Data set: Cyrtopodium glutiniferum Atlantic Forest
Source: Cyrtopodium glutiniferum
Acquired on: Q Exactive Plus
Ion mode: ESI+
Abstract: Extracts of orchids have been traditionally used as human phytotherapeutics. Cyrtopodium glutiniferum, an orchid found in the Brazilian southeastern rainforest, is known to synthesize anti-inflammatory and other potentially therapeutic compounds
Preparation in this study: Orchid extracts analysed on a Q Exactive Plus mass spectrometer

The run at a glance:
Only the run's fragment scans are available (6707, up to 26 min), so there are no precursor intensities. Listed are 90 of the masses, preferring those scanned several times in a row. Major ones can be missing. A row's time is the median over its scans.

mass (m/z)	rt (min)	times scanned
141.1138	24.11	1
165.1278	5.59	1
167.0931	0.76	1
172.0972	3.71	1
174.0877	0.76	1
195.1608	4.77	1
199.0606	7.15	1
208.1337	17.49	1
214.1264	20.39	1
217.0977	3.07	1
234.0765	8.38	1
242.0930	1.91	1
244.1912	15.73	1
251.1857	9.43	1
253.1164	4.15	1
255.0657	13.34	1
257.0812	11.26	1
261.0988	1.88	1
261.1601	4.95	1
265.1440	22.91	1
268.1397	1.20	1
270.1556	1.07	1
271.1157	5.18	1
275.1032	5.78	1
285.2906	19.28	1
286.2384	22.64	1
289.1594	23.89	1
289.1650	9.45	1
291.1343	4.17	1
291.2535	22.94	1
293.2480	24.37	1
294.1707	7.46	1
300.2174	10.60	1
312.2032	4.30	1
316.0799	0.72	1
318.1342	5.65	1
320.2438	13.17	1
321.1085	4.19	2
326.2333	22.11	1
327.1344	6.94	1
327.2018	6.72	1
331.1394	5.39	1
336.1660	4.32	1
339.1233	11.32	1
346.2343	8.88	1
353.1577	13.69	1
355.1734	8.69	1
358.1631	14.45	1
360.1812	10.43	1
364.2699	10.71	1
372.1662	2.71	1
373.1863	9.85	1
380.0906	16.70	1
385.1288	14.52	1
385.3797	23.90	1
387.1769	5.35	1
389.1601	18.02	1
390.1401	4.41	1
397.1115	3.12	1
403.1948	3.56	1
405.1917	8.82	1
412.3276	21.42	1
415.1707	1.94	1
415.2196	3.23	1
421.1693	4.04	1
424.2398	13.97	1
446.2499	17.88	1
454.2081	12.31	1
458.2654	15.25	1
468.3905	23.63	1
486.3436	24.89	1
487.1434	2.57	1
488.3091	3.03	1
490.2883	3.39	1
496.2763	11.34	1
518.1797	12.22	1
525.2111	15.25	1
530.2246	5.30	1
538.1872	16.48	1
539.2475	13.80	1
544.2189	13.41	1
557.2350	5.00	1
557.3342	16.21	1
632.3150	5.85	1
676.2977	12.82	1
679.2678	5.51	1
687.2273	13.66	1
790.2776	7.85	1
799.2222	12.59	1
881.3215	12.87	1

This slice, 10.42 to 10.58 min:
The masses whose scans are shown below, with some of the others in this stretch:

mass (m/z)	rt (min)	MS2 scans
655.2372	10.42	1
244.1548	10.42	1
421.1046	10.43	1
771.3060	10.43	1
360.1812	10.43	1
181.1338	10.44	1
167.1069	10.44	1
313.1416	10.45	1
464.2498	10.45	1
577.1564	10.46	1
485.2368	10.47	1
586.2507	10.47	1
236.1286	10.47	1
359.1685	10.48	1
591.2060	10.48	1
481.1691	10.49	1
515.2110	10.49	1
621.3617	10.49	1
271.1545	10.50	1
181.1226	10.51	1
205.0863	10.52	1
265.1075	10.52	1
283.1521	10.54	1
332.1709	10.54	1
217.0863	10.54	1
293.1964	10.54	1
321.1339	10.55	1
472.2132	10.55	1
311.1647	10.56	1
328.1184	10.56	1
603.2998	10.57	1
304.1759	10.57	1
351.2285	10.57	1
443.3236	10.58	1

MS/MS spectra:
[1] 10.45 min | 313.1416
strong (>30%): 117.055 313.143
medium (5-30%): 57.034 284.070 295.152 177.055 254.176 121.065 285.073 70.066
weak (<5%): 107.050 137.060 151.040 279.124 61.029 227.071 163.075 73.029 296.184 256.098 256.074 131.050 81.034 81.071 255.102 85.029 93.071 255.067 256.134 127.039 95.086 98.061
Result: Tentative composition C17H22NaO4+. A better scan would help confirm this.
Assigned peaks: 313.143 C17H22NaO4+ (precursor); 177.055 C10H9O3+; 151.040 C8H7O3+; 137.060 C8H9O2+; 121.065 C8H9O+; 117.055 C5H9O3+; 107.050 C7H7O+; 57.034 C3H5O+

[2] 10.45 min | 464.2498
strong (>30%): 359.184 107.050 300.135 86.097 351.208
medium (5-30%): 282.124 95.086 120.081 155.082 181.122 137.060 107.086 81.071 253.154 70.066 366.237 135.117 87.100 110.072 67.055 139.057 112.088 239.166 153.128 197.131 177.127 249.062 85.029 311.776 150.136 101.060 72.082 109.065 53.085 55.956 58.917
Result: By mass alone: 155.082 C7H11N2O2+, 153.128 C10H17O+, 135.117 C10H15+, 120.081 C8H10N+, 110.072 C5H8N3+, 109.065 C7H9O+, 107.086 C8H11+, 107.050 C7H7O+, 101.060 C5H9O2+, 95.086 C7H11+, 86.097 C5H12N+, 85.029 C4H5O2+, 81.071 C6H9+, 70.066 C4H8N+. Formula: undetermined. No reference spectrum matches.

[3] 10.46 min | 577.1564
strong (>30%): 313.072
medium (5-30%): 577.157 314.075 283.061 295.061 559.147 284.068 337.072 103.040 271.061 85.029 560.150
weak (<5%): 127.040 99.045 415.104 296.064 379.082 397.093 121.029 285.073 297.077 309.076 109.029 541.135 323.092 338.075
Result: Tentatively Vitexin 6''-(3-hydroxy-3-methylglutarate), CC(O)(CC(=O)O)CC(=O)OCC1OC(c2c(O)cc(O)c3c(=O)cc(-c4ccc(O)cc4)oc23)C(O)C(O)C1O or a related isomer (C27H28O14, [M+H]+). Class: Flavonoids.
Ranked candidates for C27H28O14 [M+H]+: 34% Vitexin 6''-(3-hydroxy-3-methylglutarate), CC(O)(CC(=O)O)CC(=O)OCC1OC(c2c(O)cc(O)c3c(=O)cc(-c4ccc(O)cc4)oc23)C(O)C(O)C1O; 66% something else
Assigned peaks: 577.157 C27H29O14+ (precursor); 559.147 C27H27O13+ (H2O lost); 415.104 C21H19O9+; 337.072 C19H13O6+; 313.072 C17H13O6+; 295.061 C17H11O5+; 283.061 C16H11O5+; 271.061 C15H11O5+; 127.040 C6H7O3+; 103.040 C4H7O3+; 99.045 C5H7O2+; 85.029 C4H5O2+

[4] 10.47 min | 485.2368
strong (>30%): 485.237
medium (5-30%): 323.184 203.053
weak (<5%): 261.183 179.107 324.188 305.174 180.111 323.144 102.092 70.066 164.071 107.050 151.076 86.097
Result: C22H38NaO10+; most likely C22H38O10 as [M+Na]+. No structure assigned.
Assigned peaks: 485.237 C22H38NaO10+ (precursor); 305.174 C16H26NaO4+; 261.183 C15H26NaO2+; 203.053 C6H12NaO6+; 179.107 C11H15O2+

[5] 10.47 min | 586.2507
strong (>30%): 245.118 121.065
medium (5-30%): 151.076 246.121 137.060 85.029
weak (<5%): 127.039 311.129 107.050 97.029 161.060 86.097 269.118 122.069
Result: C27H40NO13+; most likely C27H36O13 as [M+NH4]+. No structure assigned. Class: Stilbenes.
Assigned peaks: 311.129 C19H19O4+; 245.118 C15H17O3+; 151.076 C9H11O2+; 137.060 C8H9O2+; 127.039 C6H7O3+; 121.065 C8H9O+; 107.050 C7H7O+; 85.029 C4H5O2+

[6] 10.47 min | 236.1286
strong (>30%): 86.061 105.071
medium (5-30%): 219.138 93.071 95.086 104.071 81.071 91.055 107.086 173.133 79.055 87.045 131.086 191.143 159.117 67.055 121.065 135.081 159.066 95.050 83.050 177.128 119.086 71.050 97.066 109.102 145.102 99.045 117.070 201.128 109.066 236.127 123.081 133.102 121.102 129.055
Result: C13H18NO3+; most likely C13H17NO3 as [M+H]+. No structure assigned.
Assigned peaks: 177.128 C12H17O+ (CHNO2 lost); 159.117 C12H15+ (CH3NO3 lost); 145.102 C11H13+ (C2H5NO3 lost); 135.081 C9H11O+; 133.102 C10H13+; 131.086 C10H11+; 129.055 C6H9O3+; 123.081 C8H11O+; 121.102 C9H13+; 121.065 C8H9O+; 119.086 C9H11+; 117.070 C9H9+; 109.102 C8H13+; 109.066 C7H9O+; 107.086 C8H11+; 105.071 C8H9+; 104.071 C4H10NO2+; 99.045 C5H7O2+; 97.066 C6H9O+; 95.086 C7H11+; 95.050 C6H7O+; 93.071 C7H9+; 91.055 C7H7+; 87.045 C4H7O2+; 86.061 C4H8NO+; 83.050 C5H7O+; 81.071 C6H9+; 79.055 C6H7+; 71.050 C4H7O+; 67.055 C5H7+

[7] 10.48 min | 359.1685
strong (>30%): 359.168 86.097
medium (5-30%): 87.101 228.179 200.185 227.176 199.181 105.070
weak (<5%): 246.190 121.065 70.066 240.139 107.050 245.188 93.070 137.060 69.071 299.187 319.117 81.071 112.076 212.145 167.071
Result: By mass alone: 121.065 C8H9O+, 105.070 C8H9+, 86.097 C5H12N+, 70.066 C4H8N+. Formula: undetermined. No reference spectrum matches.

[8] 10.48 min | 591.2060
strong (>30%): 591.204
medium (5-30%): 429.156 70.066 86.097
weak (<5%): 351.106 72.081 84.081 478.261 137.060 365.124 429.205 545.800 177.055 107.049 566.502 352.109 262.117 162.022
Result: Elutes with scan 5, and together they fit one molecule, C27H36O13, as [M+NH4]+ there and [M+Na]+ here. Going by this scan only: Precursor loses C6H10O5 to 429.156. By mass alone: 107.049 C7H7O+, 86.097 C5H12N+, 84.081 C5H10N+, 72.081 C4H10N+, 70.066 C4H8N+. Formula: undetermined. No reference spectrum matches.

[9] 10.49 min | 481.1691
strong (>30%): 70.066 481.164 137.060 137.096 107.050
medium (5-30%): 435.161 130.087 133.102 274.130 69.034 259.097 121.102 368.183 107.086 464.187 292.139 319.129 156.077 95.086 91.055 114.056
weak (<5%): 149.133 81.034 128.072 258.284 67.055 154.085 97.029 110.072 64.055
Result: By mass alone: 137.096 C9H13O+, 133.102 C10H13+, 130.087 C6H12NO2+, 121.102 C9H13+, 114.056 C5H8NO2+, 107.086 C8H11+, 107.050 C7H7O+, 95.086 C7H11+, 91.055 C7H7+, 69.034 C4H5O+. Formula: undetermined. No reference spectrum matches.

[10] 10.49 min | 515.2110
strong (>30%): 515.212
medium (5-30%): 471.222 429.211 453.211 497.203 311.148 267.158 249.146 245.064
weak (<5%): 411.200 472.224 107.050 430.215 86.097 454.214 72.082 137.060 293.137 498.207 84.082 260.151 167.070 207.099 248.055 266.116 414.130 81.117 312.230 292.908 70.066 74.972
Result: Precursor loses H2O to 497.203, C3H2O3 to 429.211. By mass alone: 137.060 C8H9O2+, 107.050 C7H7O+, 86.097 C5H12N+, 72.082 C4H10N+. Formula: undetermined. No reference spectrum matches.

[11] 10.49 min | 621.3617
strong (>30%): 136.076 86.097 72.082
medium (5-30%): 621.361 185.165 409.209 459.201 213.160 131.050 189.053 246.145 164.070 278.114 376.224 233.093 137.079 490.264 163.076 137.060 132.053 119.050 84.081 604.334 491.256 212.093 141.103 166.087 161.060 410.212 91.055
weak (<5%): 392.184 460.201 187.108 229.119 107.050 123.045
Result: C30H49N6O8+; most likely C30H48N6O8 as [M+H]+. No structure assigned.
Assigned peaks: 621.361 C30H49N6O8+ (precursor); 392.184 C19H26N3O6+; 278.114 C13H16N3O4+; 233.093 C12H13N2O3+; 213.160 C11H21N2O2+; 212.093 C10H14NO4+; 189.053 C7H5N6O+; 185.165 C10H21N2O+; 166.087 C9H12NO2+; 164.070 C7H8N4O+•; 163.076 C10H11O2+; 161.060 C10H9O2+; 141.103 C7H13N2O+; 137.060 C8H9O2+; 136.076 C8H10NO+; 131.050 C9H7O+; 119.050 C8H7O+; 91.055 C7H7+; 86.097 C5H12N+; 84.081 C5H10N+; 72.082 C4H10N+

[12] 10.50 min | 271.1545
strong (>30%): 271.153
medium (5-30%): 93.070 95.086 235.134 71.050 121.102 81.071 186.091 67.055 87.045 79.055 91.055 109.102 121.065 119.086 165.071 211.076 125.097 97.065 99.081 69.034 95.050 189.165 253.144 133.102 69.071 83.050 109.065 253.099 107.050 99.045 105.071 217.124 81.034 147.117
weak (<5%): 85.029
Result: Precursor loses H2O to 253.144, 2 H2O to 235.134, C6H10O4 to 125.097, C6H10O5 to 109.102. Candidate ion formulas, none certain: C14H23O5+ 0.89. The first would be C14H22O5 as [M+H]+. If C14H23O5+: fragments: 253.144 C14H21O4+, 235.134 C14H19O3+, 217.124 C14H17O2+, 147.117 C11H15+, 133.102 C10H13+, 125.097 C8H13O+, 121.102 C9H13+, 121.065 C8H9O+, 119.086 C9H11+, 109.102 C8H13+, 109.065 C7H9O+, 107.050 C7H7O+, 105.071 C8H9+, 99.081 C6H11O+, 99.045 C5H7O2+, 97.065 C6H9O+, 95.086 C7H11+, 95.050 C6H7O+, 93.070 C7H9+, 91.055 C7H7+, 87.045 C4H7O2+, 85.029 C4H5O2+, 83.050 C5H7O+, 81.071 C6H9+, 81.034 C5H5O+, 79.055 C6H7+, 71.050 C4H7O+, 69.071 C5H9+, 69.034 C4H5O+, 67.055 C5H7+. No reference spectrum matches. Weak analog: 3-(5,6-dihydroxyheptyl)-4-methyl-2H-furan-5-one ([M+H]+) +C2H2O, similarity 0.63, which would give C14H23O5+.

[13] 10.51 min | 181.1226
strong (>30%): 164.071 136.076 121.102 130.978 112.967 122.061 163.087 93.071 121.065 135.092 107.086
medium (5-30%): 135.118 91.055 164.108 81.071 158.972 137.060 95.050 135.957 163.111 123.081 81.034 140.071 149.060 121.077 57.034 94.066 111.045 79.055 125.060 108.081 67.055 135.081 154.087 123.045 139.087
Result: The ion is C11H17O2+.

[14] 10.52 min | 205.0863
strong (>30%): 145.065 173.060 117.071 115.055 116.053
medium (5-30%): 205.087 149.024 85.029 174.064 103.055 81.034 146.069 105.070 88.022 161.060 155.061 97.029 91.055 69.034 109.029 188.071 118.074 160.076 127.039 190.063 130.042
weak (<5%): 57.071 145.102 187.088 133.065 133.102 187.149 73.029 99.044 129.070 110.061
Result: The ion is C12H13O3+.
Assigned peaks: 205.087 C12H13O3+ (precursor); 173.060 C11H9O2+ (CH4O lost); 161.060 C10H9O2+ (C2H4O lost); 149.024 C8H5O3+ (C4H8 lost); 145.065 C10H9O+ (C2H4O2 lost); 133.065 C9H9O+ (C3H4O2 lost); 127.039 C6H7O3+ (C6H6 lost); 117.071 C9H9+ (C3H4O3 lost); 115.055 C9H7+ (C3H6O3 lost); 109.029 C6H5O2+ (C6H8O lost); 105.070 C8H9+; 103.055 C8H7+; 97.029 C5H5O2+; 91.055 C7H7+; 85.029 C4H5O2+; 81.034 C5H5O+; 69.034 C4H5O+; 57.071 C4H9+

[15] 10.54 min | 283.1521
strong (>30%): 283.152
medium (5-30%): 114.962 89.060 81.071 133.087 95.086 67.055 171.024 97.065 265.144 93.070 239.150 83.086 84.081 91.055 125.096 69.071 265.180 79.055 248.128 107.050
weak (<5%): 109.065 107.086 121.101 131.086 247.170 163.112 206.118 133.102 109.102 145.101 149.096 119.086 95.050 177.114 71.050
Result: By mass alone: 133.102 C10H13+, 133.087 C6H13O3+, 131.086 C10H11+, 125.096 C8H13O+, 119.086 C9H11+, 109.102 C8H13+, 107.086 C8H11+, 97.065 C6H9O+, 95.086 C7H11+, 93.070 C7H9+, 91.055 C7H7+, 89.060 C4H9O2+, 84.081 C5H10N+, 83.086 C6H11+, 81.071 C6H9+, 79.055 C6H7+, 71.050 C4H7O+, 69.071 C5H9+, 67.055 C5H7+. Formula: undetermined. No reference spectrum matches.

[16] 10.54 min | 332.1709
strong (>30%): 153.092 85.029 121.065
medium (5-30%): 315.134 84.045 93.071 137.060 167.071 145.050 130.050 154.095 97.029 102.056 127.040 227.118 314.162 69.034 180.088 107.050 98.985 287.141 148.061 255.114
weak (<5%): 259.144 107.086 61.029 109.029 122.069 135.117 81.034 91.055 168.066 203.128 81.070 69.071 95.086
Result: C15H26NO7+; most likely C15H22O7 as [M+NH4]+. No structure assigned.
Assigned peaks: 314.162 C15H24NO6+ (H2O lost); 180.088 C6H14NO5+; 167.071 C9H11O3+; 153.092 C9H13O2+; 145.050 C6H9O4+; 137.060 C8H9O2+; 127.040 C6H7O3+; 121.065 C8H9O+; 109.029 C6H5O2+; 107.086 C8H11+; 107.050 C7H7O+; 97.029 C5H5O2+; 93.071 C7H9+; 85.029 C4H5O2+; 69.034 C4H5O+; 61.029 C2H5O2+

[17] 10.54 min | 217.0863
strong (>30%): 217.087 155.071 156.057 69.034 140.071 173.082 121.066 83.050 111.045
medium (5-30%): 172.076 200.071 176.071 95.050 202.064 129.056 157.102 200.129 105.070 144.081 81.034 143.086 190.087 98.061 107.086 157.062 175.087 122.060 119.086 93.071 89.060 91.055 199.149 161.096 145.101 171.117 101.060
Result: Precursor loses C2H2O3 to 143.086. By mass alone: 157.102 C12H13+, 144.081 C10H10N+, 143.086 C11H11+, 140.071 C7H10NO2+, 122.060 C7H8NO+, 121.066 C8H9O+, 119.086 C9H11+, 111.045 C6H7O2+, 107.086 C8H11+, 105.070 C8H9+, 98.061 C5H8NO+, 95.050 C6H7O+, 93.071 C7H9+, 91.055 C7H7+, 83.050 C5H7O+, 81.034 C5H5O+. Formula: undetermined. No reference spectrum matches.

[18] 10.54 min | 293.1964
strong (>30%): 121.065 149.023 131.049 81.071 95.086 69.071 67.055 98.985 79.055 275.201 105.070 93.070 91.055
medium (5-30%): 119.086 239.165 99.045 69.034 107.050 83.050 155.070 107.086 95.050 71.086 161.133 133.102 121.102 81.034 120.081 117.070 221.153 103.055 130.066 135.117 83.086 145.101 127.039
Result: Precursor loses 3 H2O to 239.165. By mass alone: 130.066 C9H8N+, 120.081 C8H10N+, 93.070 C7H9+, 91.055 C7H7+, 83.086 C6H11+, 83.050 C5H7O+, 81.071 C6H9+, 81.034 C5H5O+, 79.055 C6H7+, 71.086 C5H11+, 69.071 C5H9+, 69.034 C4H5O+, 67.055 C5H7+. Formula: undetermined. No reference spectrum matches.

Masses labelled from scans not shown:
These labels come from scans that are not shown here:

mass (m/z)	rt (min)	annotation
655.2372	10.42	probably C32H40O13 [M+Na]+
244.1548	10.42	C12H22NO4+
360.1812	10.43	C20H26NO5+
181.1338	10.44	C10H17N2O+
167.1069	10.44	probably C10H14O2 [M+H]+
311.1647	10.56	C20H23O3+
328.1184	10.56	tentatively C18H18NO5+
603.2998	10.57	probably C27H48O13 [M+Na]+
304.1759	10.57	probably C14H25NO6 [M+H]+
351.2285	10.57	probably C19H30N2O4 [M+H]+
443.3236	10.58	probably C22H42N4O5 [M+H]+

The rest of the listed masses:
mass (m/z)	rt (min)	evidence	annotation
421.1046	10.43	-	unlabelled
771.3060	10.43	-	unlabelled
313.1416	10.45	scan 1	tentatively C17H22NaO4+
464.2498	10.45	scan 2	unlabelled
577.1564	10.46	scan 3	tentatively Vitexin 6''-(3-hydroxy-3-methylglutarate) or an isomer, C27H28O14 [M+H]+
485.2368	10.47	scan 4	probably C22H38O10 [M+Na]+
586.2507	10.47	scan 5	probably C27H36O13 [M+NH4]+
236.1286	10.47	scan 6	probably C13H17NO3 [M+H]+
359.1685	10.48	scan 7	unlabelled
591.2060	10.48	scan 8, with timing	probably [M+Na]+ of the molecule that gives 586.2507 (C27H36O13)
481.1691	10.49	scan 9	unlabelled
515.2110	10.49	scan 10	unlabelled
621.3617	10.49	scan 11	probably C30H48N6O8 [M+H]+
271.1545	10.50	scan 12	unlabelled
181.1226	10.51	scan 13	probably C11H17O2+
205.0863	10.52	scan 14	C12H13O3+
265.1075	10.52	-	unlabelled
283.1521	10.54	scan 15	unlabelled
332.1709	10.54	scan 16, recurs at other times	probably C15H22O7 [M+NH4]+ (perhaps background, or a peak's tail)
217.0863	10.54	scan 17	unlabelled
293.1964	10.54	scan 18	unlabelled
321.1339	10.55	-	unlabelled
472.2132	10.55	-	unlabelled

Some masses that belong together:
- At 10.47 min, 2 masses probably come from one molecule, C27H36O13: 586.2507 [M+NH4]+ and 591.2060 [M+Na]+.